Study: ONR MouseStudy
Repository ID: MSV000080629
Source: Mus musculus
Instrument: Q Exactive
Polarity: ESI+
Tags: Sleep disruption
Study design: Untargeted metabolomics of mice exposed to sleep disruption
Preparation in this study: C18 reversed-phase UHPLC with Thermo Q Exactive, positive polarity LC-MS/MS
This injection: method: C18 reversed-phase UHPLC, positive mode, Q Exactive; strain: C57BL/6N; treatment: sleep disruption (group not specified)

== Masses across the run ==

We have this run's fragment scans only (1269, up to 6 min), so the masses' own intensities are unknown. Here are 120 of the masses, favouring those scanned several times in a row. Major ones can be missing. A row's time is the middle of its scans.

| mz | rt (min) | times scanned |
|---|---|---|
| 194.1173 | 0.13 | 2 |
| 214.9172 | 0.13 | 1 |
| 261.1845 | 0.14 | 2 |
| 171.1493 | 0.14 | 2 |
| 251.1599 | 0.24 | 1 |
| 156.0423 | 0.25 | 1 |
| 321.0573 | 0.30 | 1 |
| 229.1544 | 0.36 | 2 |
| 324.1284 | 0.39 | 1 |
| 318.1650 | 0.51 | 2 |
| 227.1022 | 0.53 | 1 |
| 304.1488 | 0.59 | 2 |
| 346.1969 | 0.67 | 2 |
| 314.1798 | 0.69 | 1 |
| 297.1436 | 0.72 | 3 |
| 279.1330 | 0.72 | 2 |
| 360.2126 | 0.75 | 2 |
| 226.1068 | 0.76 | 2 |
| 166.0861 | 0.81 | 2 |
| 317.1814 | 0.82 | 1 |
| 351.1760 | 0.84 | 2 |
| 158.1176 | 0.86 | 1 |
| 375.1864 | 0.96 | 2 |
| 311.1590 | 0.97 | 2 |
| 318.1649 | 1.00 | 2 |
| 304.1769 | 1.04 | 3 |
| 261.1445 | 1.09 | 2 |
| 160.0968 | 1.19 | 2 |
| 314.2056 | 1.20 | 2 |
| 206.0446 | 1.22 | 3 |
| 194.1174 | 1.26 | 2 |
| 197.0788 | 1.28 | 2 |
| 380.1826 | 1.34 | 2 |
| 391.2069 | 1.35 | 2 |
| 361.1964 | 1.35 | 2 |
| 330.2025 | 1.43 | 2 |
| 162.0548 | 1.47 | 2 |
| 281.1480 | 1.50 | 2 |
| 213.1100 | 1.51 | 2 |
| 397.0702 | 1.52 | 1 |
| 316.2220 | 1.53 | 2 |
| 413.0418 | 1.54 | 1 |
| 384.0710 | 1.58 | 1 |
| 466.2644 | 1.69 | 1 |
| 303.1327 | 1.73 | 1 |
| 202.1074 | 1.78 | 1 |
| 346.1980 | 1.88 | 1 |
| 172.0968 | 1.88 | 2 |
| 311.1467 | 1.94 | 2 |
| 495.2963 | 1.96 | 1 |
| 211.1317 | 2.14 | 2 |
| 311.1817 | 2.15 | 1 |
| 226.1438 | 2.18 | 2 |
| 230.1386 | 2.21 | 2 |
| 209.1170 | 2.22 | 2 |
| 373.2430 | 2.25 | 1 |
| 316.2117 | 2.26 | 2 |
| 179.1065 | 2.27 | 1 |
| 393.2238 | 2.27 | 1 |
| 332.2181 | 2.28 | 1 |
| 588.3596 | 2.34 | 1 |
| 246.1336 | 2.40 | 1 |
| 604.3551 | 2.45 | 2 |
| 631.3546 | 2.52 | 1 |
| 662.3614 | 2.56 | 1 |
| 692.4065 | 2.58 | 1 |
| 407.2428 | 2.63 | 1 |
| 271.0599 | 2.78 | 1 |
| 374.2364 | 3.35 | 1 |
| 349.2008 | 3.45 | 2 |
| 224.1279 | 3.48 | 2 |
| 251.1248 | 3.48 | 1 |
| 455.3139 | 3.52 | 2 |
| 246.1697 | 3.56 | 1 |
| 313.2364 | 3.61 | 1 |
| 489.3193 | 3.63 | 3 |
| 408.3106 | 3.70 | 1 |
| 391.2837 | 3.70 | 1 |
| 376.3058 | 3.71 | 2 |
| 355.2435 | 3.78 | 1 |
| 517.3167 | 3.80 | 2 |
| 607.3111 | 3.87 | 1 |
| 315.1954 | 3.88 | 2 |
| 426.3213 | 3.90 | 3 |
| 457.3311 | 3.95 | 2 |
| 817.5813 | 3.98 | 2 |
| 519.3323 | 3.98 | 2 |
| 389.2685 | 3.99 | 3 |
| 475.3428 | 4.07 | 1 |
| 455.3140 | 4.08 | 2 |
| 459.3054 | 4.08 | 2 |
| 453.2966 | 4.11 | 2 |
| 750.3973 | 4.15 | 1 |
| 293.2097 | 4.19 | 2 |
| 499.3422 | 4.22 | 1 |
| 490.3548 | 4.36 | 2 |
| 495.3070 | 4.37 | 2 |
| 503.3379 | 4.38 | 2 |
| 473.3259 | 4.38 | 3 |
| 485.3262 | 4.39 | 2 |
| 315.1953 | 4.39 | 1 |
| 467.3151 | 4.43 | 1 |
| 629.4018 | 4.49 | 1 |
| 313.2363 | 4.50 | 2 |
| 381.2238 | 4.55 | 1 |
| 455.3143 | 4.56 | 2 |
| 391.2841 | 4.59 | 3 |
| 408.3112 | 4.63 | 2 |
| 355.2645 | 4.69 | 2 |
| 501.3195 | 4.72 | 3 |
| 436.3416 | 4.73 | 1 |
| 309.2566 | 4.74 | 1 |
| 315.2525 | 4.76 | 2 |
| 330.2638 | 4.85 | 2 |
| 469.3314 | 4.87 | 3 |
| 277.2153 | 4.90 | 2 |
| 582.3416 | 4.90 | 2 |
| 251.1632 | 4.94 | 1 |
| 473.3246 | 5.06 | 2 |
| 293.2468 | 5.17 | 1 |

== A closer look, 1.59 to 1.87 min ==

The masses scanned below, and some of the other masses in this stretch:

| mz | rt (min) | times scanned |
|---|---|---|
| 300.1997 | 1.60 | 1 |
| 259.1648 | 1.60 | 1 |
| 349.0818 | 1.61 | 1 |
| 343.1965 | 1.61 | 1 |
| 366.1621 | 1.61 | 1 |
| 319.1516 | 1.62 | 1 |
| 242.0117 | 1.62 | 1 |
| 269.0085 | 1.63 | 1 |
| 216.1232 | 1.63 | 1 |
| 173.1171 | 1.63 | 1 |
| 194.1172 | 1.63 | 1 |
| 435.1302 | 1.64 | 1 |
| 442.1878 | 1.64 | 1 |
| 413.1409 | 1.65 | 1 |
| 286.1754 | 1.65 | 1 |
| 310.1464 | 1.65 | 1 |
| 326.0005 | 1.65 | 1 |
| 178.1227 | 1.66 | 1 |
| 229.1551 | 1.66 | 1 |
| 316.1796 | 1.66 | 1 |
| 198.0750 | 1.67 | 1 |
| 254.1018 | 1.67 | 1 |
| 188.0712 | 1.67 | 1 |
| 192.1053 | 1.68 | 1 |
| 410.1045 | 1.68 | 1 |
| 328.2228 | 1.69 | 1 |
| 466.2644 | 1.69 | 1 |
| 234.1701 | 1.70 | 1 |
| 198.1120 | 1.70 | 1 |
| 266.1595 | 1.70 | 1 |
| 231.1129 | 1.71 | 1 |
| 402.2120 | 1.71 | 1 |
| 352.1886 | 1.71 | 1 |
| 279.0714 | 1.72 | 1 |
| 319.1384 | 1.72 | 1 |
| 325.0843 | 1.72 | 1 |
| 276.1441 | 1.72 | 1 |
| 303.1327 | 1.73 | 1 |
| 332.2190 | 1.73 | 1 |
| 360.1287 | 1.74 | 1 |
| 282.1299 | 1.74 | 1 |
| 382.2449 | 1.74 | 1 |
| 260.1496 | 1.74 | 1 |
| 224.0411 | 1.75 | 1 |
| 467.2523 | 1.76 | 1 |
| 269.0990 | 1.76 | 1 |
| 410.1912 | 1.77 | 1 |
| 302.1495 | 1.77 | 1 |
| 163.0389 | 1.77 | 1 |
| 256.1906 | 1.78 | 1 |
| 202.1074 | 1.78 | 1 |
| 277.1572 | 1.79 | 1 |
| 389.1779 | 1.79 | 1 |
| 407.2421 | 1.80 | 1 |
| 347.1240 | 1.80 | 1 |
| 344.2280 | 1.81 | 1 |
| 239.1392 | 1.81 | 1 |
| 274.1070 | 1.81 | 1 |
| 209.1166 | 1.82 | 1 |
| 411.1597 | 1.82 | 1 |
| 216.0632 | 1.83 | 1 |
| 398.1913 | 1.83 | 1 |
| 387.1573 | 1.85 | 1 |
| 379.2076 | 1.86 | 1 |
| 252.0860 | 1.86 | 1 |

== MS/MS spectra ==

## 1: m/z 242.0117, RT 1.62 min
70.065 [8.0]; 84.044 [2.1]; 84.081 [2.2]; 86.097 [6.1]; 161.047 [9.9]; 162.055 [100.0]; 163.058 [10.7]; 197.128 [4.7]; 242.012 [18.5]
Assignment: Losses from the precursor: SO3 to 162.055. Candidate ion formulas, none certain: C9H8NO5S+ 0.67. If right, neutral C9H7NO5S, [M+H]+.

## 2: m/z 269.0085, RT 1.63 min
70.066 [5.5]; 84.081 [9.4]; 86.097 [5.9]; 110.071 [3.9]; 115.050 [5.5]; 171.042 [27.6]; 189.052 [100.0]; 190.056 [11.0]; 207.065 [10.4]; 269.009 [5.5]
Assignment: Losses from the precursor: SO3 to 189.052. By mass alone: 115.050 C4H7N2O2+.

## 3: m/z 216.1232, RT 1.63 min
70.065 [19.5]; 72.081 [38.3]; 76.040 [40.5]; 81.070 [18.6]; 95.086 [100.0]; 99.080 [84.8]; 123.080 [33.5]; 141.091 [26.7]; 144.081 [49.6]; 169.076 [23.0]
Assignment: Composition C10H18NO4+; not identified further. Confidence 1.00. Likely class: Carboxylic acids and derivatives.
Peak formulas, by exact mass: 70.065 C4H8N+ | 72.081 C4H10N+ | 76.040 C2H6NO2+ | 81.070 C6H9+ | 95.086 C7H11+ | 99.080 C6H11O+ | 123.080 C8H11O+ loss of C2H7NO3 | 141.091 C8H13O2+ loss of C2H5NO2 | 144.081 C10H10N+
Chance of each structure for C10H17NO4 [M+H]+: CC1CCCC(CC(=O)NCC(=O)O)O1 (in silico) (9%) | 2-[(2,4,5-trimethyloxolane-3-carbonyl)amino]acetic acid, CC1OC(C)C(C(=O)NCC(=O)O)C1C (3%) | other (88%)

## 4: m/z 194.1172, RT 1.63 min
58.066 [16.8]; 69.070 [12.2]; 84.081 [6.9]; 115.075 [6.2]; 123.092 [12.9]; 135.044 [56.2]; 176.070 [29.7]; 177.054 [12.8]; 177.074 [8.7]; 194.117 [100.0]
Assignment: C11H16NO2+; most likely C11H15NO2 as [M+H]+. No structure assigned. Confidence 0.79.
Peak formulas, by exact mass: 58.066 C3H8N+ | 69.070 C5H9+ | 84.081 C5H10N+ | 115.075 C6H11O2+ loss of C5H5N | 135.044 C8H7O2+ loss of C3H9N | 194.117 C11H16NO2+ precursor

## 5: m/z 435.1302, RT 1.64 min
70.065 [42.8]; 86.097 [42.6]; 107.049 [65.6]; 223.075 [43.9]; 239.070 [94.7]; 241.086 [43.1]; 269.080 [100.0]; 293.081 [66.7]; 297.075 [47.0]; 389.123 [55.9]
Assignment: By mass alone: 86.097 C5H12N+, 70.065 C4H8N+. Commonly read as 86.097 (leucine or isoleucine immonium), 70.065 (proline immonium), though other structures fit. Candidate ion formulas, none certain: C22H19N4O6+ 0.21.

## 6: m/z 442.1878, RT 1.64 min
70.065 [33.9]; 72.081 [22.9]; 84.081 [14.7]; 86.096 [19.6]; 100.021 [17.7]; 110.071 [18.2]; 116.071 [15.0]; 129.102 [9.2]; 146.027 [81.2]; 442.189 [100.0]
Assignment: By mass alone: 116.071 C5H10NO2+, 86.096 C5H12N+, 84.081 C5H10N+, 72.081 C4H10N+, 70.065 C4H8N+. Commonly read as 86.096 (leucine or isoleucine immonium), 84.081 (lysine or pipecolate immonium), 70.065 (proline immonium), though other structures fit.

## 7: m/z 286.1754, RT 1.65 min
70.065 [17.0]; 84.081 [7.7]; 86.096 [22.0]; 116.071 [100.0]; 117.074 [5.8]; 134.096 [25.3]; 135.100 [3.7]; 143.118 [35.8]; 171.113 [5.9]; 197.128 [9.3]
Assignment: Level 3: related to the [M+H]+ ion of Valylproline, CC(C)C(N)C(=O)N1CCCC1C(=O)O, with +C3H5NO (+71.0371 Da). 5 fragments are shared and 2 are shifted. That gives C13H23N3O4 ([M+H]+). Probably an alanine-size residue added; the site is not known. The link is tentative.
Peak formulas, by exact mass: 70.065 C4H8N+ | 84.081 C5H10N+ | 86.096 C5H12N+ | 116.071 C5H10NO2+ | 143.118 C7H15N2O+

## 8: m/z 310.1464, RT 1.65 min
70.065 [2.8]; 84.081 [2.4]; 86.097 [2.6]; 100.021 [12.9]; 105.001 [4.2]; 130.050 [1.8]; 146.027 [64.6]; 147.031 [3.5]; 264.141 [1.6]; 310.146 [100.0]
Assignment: Level 4: C16H23NO3S | [M+H]+.
Peak formulas, by exact mass: 70.065 C4H8N+ | 86.097 C5H12N+ | 100.021 C4H6NS+ | 105.001 C3H5O2S+ | 146.027 C5H8NO2S+ | 310.146 C16H24NO3S+ precursor

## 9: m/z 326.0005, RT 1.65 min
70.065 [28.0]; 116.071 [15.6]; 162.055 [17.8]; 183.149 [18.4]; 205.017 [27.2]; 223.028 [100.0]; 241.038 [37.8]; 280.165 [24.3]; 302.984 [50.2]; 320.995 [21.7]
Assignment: By mass alone: 116.071 C5H10NO2+, 70.065 C4H8N+. Commonly read as 70.065 (proline immonium), though other structures fit.

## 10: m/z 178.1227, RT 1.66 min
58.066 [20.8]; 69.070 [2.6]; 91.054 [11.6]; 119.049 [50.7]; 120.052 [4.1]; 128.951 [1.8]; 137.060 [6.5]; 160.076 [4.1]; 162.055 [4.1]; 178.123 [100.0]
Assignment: Composition C11H16NO+; not identified further. Confidence 1.00.
Peak formulas, by exact mass: 58.066 C3H8N+ | 69.070 C5H9+ | 91.054 C7H7+ loss of C4H9NO | 119.049 C8H7O+ loss of C3H9N | 178.123 C11H16NO+ precursor
Chance of each structure for C11H16NO [M]+: (3-formylphenyl)methyl-trimethylazanium, C[N+](C)(C)Cc1cccc(C=O)c1 (34%) | (2-formylphenyl)methyl-trimethylazanium, C[N+](C)(C)Cc1ccccc1C=O (27%) | trimethyl(phenacyl)azanium, C[N+](C)(C)CC(=O)c1ccccc1 (16%) | (4-formylphenyl)methyl-trimethylazanium, C[N+](C)(C)Cc1ccc(C=O)cc1 (4%) | other (19%)

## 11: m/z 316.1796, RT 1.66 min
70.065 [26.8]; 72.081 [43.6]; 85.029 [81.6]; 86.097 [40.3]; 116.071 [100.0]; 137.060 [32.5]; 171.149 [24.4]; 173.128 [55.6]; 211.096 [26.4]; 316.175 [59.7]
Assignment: By mass alone: 116.071 C5H10NO2+, 86.097 C5H12N+, 85.029 C4H5O2+, 72.081 C4H10N+, 70.065 C4H8N+. Commonly read as 86.097 (leucine or isoleucine immonium), 70.065 (proline immonium), though other structures fit.

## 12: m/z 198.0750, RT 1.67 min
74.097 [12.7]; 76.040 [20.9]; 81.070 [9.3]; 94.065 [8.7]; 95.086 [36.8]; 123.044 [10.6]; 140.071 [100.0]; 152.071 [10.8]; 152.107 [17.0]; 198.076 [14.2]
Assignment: C9H12NO4+; most likely C9H11NO4 as [M+H]+. No structure assigned. Confidence 0.82.
Peak formulas, by exact mass: 76.040 C2H6NO2+ | 81.070 C6H9+ | 94.065 C6H8N+ | 95.086 C7H11+ | 123.044 C7H7O2+ loss of C2H5NO2 | 140.071 C7H10NO2+ loss of C2H2O2 | 152.071 C8H10NO2+ loss of CH2O2 | 198.076 C9H12NO4+ precursor

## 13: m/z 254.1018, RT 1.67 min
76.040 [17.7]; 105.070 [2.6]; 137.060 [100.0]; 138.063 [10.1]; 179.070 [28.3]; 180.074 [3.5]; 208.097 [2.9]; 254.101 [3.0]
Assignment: C12H16NO5+; most likely C12H15NO5 as [M+H]+. No structure assigned. Confidence 0.97. Likely class: Carboxylic acids and derivatives.
Peak formulas, by exact mass: 76.040 C2H6NO2+ | 137.060 C8H9O2+ | 179.070 C10H11O3+ loss of C2H5NO2 | 254.101 C12H16NO5+ precursor
Chance of each structure for C12H15NO5 [M+H]+: 2-[3-(4-hydroxy-3-methoxyphenyl)propanoylamino]acetic acid, COc1cc(CCC(=O)NCC(=O)O)ccc1O (in silico) (15%) | other (85%)

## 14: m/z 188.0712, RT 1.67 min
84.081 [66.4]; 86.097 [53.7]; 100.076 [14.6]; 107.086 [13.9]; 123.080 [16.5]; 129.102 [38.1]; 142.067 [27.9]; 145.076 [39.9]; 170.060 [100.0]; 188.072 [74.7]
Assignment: Losses from the precursor: H2O to 170.060.

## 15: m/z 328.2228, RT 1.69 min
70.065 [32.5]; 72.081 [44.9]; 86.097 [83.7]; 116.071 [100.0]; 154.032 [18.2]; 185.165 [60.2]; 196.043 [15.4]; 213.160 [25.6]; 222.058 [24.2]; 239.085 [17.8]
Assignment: C16H30N3O4+; most likely C16H29N3O4 as [M+H]+. No structure assigned. Confidence 0.94. Likely class: Carboxylic acids and derivatives.
Peak formulas, by exact mass: 70.065 C4H8N+ | 72.081 C4H10N+ | 86.097 C5H12N+ | 116.071 C5H10NO2+ | 185.165 C10H21N2O+ | 213.160 C11H21N2O2+
Chance of each structure for C16H29N3O4 [M+H]+: Ile-Val-Pro, CCC(C)C(N)C(=O)NC(C(=O)N1CCCC1C(=O)O)C(C)C (10%) | Val-Ile-Pro, CCC(C)C(NC(=O)C(N)C(C)C)C(=O)N1CCCC1C(=O)O (8%) | Leu-Val-Pro, CC(C)CC(N)C(=O)NC(C(=O)N1CCCC1C(=O)O)C(C)C (6%) | Val-Leu-Pro, CC(C)CC(NC(=O)C(N)C(C)C)C(=O)N1CCCC1C(=O)O (4%) | other (72%)

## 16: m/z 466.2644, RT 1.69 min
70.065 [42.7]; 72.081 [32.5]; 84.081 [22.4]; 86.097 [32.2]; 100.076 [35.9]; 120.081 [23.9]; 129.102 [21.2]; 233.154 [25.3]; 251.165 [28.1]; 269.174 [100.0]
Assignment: By mass alone: 120.081 C8H10N+, 86.097 C5H12N+, 84.081 C5H10N+, 72.081 C4H10N+, 70.065 C4H8N+. Commonly read as 120.081 (phenylalanine immonium), 86.097 (leucine or isoleucine immonium), 84.081 (lysine or pipecolate immonium), though other structures fit.

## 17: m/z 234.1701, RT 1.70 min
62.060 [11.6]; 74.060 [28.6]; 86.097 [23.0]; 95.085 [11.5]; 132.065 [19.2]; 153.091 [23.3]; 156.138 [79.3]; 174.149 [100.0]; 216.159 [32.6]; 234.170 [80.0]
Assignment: Composition C11H24NO4+; not identified further. Confidence 0.99.
Peak formulas, by exact mass: 62.060 C2H8NO+ | 74.060 C3H8NO+ | 86.097 C5H12N+ | 95.085 C7H11+ | 132.065 C5H10NO3+ | 153.091 C9H13O2+ | 156.138 C9H18NO+ loss of C2H6O3 | 174.149 C9H20NO2+ loss of C2H4O2 | 216.159 C11H22NO3+ loss of H2O | 234.170 C11H24NO4+ precursor

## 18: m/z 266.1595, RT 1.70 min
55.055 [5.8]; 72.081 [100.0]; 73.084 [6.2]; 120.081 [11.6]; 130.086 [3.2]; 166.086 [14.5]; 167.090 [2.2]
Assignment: Candidate ion formulas, none certain: C11H24NO6+ 0.81. Assuming C11H24NO6+: assigned ions: 166.086 C9H12NO2+, 55.055 C4H7+.

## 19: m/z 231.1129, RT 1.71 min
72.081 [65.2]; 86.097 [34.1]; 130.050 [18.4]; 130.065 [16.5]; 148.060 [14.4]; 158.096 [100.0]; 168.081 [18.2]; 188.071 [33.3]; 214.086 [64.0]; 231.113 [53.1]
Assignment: Tentative: Tetrahydroharman-3-carboxylic acid (C13H14N2O2, [M+H]+), CC1NC(C(=O)O)Cc2c1[nH]c1ccccc21, or a close isomer. Compound class: Harmala alkaloids.
Peak formulas, by exact mass: 130.065 C9H8N+ | 158.096 C11H12N+ loss of C2H3NO2 | 168.081 C12H10N+ loss of CH5NO2 | 188.071 C11H10NO2+ loss of C2H5N | 214.086 C13H12NO2+ loss of NH3 | 231.113 C13H15N2O2+ precursor

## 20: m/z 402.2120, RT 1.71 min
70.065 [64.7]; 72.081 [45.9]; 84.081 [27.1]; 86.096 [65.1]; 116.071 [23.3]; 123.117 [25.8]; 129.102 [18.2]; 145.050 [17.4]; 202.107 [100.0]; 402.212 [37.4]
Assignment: C19H32NO8+; most likely C19H31NO8 as [M+H]+. No structure assigned. Confidence 0.91. Likely class: Carboxylic acids and derivatives. This scan alone may not settle the call.
Peak formulas, by exact mass: 70.065 C4H8N+ | 72.081 C4H10N+ | 84.081 C5H10N+ | 86.096 C5H12N+ | 116.071 C5H10NO2+ | 123.117 C9H15+ | 145.050 C6H9O4+ | 202.107 C9H16NO4+ | 402.212 C19H32NO8+ precursor
Chance of each structure for C19H31NO8 [M+H]+: CC1(C)CC(OC(=O)CCC(=O)O)CC(C)(C)N1CCOC(=O)CCC(=O)O (in silico) (20%) | other (80%)

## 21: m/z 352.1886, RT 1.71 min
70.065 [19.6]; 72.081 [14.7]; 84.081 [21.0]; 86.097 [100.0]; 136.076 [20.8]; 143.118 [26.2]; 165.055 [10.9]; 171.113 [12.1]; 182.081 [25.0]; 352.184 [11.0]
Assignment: C17H26N3O5+; most likely C17H25N3O5 as [M+H]+. No structure assigned. Confidence 0.99.
Peak formulas, by exact mass: 70.065 C4H8N+ | 72.081 C4H10N+ | 84.081 C5H10N+ | 86.097 C5H12N+ | 136.076 C8H10NO+ | 143.118 C7H15N2O+ | 165.055 C9H9O3+ | 171.113 C8H15N2O2+ | 182.081 C9H12NO3+ | 352.184 C17H26N3O5+ precursor
Chance of each structure for C17H25N3O5 [M+H]+: Gly-Leu-Tyr, CC(C)CC(NC(=O)CN)C(=O)NC(Cc1ccc(O)cc1)C(=O)O (7%) | Gly-Ile-Tyr, CCC(C)C(NC(=O)CN)C(=O)NC(Cc1ccc(O)cc1)C(=O)O (6%) | Ile-Gly-Tyr, CCC(C)C(N)C(=O)NCC(=O)NC(Cc1ccc(O)cc1)C(=O)O (6%) | Leu-Gly-Tyr, CC(C)CC(N)C(=O)NCC(=O)NC(Cc1ccc(O)cc1)C(=O)O (5%) | other (76%)

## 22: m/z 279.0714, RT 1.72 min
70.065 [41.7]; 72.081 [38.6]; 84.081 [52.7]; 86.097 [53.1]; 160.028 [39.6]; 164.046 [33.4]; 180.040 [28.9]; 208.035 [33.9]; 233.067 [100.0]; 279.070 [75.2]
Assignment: Losses from the precursor: CH2O2 to 233.067. By mass alone: 72.081 C4H10N+, 70.065 C4H8N+. Commonly read as 70.065 (proline immonium), though other structures fit.

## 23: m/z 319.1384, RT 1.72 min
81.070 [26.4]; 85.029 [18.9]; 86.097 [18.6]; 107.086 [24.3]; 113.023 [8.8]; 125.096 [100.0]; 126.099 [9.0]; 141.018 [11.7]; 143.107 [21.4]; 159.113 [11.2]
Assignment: Losses from the precursor: C6H8O6 to 143.107. By mass alone: 159.113 C7H15N2O2+, 113.023 C5H5O3+, 107.086 C8H11+, 86.097 C5H12N+, 85.029 C4H5O2+, 81.070 C6H9+. Commonly read as 86.097 (leucine or isoleucine immonium), though other structures fit.

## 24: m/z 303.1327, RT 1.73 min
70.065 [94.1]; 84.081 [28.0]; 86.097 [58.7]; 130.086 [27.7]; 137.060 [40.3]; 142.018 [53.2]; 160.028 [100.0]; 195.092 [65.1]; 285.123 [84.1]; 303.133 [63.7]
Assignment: Tentative composition C16H19N2O4+. This scan alone may not settle the call. Confidence 0.69.
Peak formulas, by exact mass: 70.065 C4H8N+ | 84.081 C5H10N+ | 86.097 C5H12N+ | 130.086 C6H12NO2+ | 137.060 C8H9O2+ | 195.092 C13H11N2+ | 285.123 C16H17N2O3+ loss of H2O | 303.133 C16H19N2O4+ precursor

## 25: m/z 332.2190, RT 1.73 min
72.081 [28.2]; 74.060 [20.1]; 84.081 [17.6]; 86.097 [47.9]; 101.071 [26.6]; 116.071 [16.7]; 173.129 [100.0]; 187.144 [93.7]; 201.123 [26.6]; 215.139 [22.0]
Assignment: C15H30N3O5+; most likely C15H29N3O5 as [M+H]+. No structure assigned. Confidence 0.96.
Peak formulas, by exact mass: 72.081 C4H10N+ | 74.060 C3H8NO+ | 84.081 C5H10N+ | 86.097 C5H12N+ | 101.071 C4H9N2O+ | 116.071 C5H10NO2+ | 173.129 C8H17N2O2+ | 187.144 C9H19N2O2+ | 201.123 C9H17N2O3+ | 215.139 C10H19N2O3+
Chance of each structure for C15H29N3O5 [M+H]+: Thr-Val-Leu, CC(C)CC(NC(=O)C(NC(=O)C(N)C(C)O)C(C)C)C(=O)O (20%) | Thr-Val-Ile, CCC(C)C(NC(=O)C(NC(=O)C(N)C(C)O)C(C)C)C(=O)O (14%) | other (66%)

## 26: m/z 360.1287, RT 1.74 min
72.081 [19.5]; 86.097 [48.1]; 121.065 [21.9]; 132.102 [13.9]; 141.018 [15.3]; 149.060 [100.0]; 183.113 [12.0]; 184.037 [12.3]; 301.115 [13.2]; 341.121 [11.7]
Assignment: Tentative composition C15H22NO9+. Confidence 0.53.
Peak formulas, by exact mass: 121.065 C8H9O+ | 141.018 C6H5O4+ | 149.060 C9H9O2+ | 184.037 C8H8O5+• | 301.115 C13H19NO7+•

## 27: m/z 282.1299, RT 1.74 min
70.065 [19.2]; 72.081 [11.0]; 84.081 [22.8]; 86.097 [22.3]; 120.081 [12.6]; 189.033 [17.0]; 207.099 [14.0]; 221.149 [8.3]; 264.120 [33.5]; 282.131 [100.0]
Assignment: Losses from the precursor: H2O to 264.120, C2H5NO2 to 207.099. By mass alone: 120.081 C8H10N+, 86.097 C5H12N+, 84.081 C5H10N+, 72.081 C4H10N+, 70.065 C4H8N+. Commonly read as 120.081 (phenylalanine immonium), 86.097 (leucine or isoleucine immonium), 84.081 (lysine or pipecolate immonium), though other structures fit. Candidate ion formulas, none certain: C12H21NNaO5+ 0.08.

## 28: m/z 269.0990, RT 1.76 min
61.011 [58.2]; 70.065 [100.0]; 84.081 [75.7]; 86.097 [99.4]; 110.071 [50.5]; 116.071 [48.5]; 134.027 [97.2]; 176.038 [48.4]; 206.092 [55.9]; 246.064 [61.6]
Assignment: By mass alone: 116.071 C5H10NO2+, 84.081 C5H10N+. Commonly read as 84.081 (lysine or pipecolate immonium), though other structures fit.

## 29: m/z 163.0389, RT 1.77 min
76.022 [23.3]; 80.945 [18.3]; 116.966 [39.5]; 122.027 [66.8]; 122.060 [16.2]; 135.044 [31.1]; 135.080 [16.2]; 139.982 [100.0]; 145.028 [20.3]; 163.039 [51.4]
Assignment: Composition C9H7O3+; not identified further. Much of the strong signal is not assigned to this ion.

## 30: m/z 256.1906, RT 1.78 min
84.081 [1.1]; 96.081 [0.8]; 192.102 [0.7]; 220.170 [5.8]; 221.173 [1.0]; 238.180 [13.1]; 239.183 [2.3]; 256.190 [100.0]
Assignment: C14H26NO3+; most likely C14H25NO3 as [M+H]+. No structure assigned. Confidence 0.89.
Peak formulas, by exact mass: 84.081 C5H10N+ | 96.081 C6H10N+ | 220.170 C14H22NO+ loss of 2 H2O | 238.180 C14H24NO2+ loss of H2O | 256.190 C14H26NO3+ precursor

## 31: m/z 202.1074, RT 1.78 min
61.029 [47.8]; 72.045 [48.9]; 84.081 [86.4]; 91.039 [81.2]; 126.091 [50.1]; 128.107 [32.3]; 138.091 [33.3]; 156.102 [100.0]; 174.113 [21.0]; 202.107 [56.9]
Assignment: Composition C9H16NO4+; not identified further. Confidence 0.97.
Peak formulas, by exact mass: 61.029 C2H5O2+ | 72.045 C3H6NO+ | 84.081 C5H10N+ | 91.039 C3H7O3+ | 126.091 C7H12NO+ loss of C2H4O3 | 128.107 C7H14NO+ loss of C2H2O3 | 138.091 C8H12NO+ loss of CH2O2 + H2O | 156.102 C8H14NO2+ loss of CH2O2 | 174.113 C8H16NO3+ loss of CO | 202.107 C9H16NO4+ precursor

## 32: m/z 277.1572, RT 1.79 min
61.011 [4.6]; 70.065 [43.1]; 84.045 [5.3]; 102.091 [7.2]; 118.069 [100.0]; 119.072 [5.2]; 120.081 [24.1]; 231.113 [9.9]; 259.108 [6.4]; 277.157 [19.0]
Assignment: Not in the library, but it fragments like Met-Leu (CSCCC(N)C(=O)NC(CC(C)C)C(=O)O) offset by +14.0157 = +CH2. 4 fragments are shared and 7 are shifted. Ion C12H25N2O3S+, neutral C12H24N2O3S. The link is tentative.
Peak formulas, by exact mass: 61.011 C2H5S+ | 70.065 C4H8N+ | 118.069 C5H12NS+ | 120.081 C8H10N+ | 277.157 C12H25N2O3S+ precursor

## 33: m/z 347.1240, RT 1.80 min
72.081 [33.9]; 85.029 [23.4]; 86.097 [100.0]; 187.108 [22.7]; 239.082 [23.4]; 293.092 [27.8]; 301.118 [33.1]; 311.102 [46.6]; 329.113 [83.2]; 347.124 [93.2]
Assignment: Tentative composition C17H19N2O6+. Confidence 0.69.
Peak formulas, by exact mass: 72.081 C4H10N+ | 85.029 C4H5O2+ | 86.097 C5H12N+ | 239.082 C14H11N2O2+ | 293.092 C17H13N2O3+ loss of 3 H2O | 301.118 C16H17N2O4+ loss of CH2O2 | 311.102 C17H15N2O4+ loss of 2 H2O | 329.113 C17H17N2O5+ loss of H2O | 347.124 C17H19N2O6+ precursor
Chance of each structure for C17H18N2O6 [M+H]+: O=C(O)c1cc2c([nH]c3ccccc32)c(C(O)CC(O)C(O)CO)n1 (in silico) (11%) | other (89%)

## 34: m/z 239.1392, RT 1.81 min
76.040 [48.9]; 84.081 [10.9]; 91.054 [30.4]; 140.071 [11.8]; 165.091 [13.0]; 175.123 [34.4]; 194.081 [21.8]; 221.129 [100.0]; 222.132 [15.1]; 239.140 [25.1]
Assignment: Composition C12H19N2O3+; not identified further. Confidence 0.91.
Peak formulas, by exact mass: 76.040 C2H6NO2+ | 84.081 C5H10N+ | 91.054 C7H7+ | 140.071 C7H10NO2+ loss of C5H9NO | 165.091 C10H13O2+ loss of C2H6N2O | 175.123 C11H15N2+ loss of CH2O2 + H2O | 194.081 C10H12NO3+ loss of C2H7N | 221.129 C12H17N2O2+ loss of H2O | 239.140 C12H19N2O3+ precursor

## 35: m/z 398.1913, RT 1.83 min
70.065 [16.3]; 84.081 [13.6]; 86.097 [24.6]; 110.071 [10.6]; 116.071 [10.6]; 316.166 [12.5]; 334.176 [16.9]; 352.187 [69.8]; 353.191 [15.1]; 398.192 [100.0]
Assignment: Tentative composition C18H28N3O7+. Confidence 0.72.
Peak formulas, by exact mass: 70.065 C4H8N+ | 84.081 C5H10N+ | 86.097 C5H12N+ | 110.071 C5H8N3+ | 116.071 C5H10NO2+ | 316.166 C17H22N3O3+ | 334.176 C17H24N3O4+ loss of CH2O2 + H2O | 352.187 C17H26N3O5+ loss of CH2O2 | 398.192 C18H28N3O7+ precursor

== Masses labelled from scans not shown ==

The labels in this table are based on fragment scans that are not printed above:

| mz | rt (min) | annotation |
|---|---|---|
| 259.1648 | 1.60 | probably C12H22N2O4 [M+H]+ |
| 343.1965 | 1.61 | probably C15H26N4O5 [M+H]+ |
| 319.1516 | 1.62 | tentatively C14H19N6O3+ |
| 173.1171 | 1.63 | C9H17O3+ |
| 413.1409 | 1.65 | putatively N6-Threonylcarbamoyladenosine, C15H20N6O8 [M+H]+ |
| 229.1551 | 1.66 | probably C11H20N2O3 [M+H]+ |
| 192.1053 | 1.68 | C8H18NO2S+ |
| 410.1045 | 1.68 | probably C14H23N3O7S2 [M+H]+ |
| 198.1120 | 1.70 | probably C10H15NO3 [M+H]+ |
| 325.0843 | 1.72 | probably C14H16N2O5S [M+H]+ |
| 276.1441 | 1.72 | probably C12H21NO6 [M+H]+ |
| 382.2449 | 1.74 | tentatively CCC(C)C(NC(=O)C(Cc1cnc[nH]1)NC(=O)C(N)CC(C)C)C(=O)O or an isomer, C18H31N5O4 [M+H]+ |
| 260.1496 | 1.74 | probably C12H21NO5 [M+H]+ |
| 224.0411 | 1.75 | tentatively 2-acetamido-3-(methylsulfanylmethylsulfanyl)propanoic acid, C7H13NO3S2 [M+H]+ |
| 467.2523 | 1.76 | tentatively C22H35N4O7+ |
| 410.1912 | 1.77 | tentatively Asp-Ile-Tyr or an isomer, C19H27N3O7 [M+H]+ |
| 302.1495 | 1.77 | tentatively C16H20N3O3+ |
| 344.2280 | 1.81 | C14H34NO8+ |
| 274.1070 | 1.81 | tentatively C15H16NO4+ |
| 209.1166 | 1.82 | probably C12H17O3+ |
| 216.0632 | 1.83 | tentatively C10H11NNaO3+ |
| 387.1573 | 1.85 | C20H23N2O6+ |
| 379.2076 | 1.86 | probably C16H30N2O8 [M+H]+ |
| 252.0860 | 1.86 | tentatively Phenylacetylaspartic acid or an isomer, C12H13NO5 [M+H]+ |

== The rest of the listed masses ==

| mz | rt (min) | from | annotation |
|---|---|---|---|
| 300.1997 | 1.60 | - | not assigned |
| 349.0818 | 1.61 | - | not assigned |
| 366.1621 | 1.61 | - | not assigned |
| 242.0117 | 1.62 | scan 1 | not assigned |
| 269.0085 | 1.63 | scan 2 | not assigned |
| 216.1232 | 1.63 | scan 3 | C10H18NO4+ |
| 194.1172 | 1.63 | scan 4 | probably C11H15NO2 [M+H]+ |
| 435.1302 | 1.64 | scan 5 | not assigned |
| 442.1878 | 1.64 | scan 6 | not assigned |
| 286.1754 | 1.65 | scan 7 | probably C13H23N3O4 [M+H]+ |
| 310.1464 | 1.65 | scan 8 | probably C16H23NO3S [M+H]+ |
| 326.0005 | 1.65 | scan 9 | not assigned |
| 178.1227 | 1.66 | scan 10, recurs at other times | C11H16NO+ (perhaps background, or a peak's tail) |
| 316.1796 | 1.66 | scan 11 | not assigned |
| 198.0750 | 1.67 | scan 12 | probably C9H11NO4 [M+H]+ |
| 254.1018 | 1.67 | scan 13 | probably C12H15NO5 [M+H]+ |
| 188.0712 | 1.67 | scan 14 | not assigned |
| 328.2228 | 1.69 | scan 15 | probably C16H29N3O4 [M+H]+ |
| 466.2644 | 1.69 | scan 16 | not assigned |
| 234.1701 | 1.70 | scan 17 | C11H24NO4+ |
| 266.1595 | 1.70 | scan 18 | not assigned |
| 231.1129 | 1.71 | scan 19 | tentatively Tetrahydroharman-3-carboxylic acid or an isomer, C13H14N2O2 [M+H]+ |
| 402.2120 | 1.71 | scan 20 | probably C19H31NO8 [M+H]+ |
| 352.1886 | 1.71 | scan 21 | probably C17H25N3O5 [M+H]+ |
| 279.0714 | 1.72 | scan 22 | not assigned |
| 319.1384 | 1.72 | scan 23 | not assigned |
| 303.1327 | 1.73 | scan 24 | tentatively C16H19N2O4+ |
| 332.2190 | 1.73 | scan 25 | probably C15H29N3O5 [M+H]+ |
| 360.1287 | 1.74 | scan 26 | tentatively C15H22NO9+ |
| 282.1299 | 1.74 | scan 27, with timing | probably [M+Na]+ of the molecule that gives 260.1496 (C12H21NO5) |
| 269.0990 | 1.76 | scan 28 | not assigned |
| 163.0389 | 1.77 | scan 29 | probably C9H7O3+ (the spectrum may be mixed) |
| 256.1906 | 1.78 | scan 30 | probably C14H25NO3 [M+H]+ |
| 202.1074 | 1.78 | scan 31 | C9H16NO4+ |
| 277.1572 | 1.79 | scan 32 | C12H25N2O3S+ |
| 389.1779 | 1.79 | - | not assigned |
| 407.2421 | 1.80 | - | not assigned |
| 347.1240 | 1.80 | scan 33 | tentatively C17H19N2O6+ |
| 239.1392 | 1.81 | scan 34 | C12H19N2O3+ |
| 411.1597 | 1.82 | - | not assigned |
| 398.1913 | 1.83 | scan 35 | tentatively C18H28N3O7+ |

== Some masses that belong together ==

- At 1.74 min, 2 masses probably come from one molecule, C12H21NO5: 260.1496 [M+H]+ and 282.1299 [M+Na]+.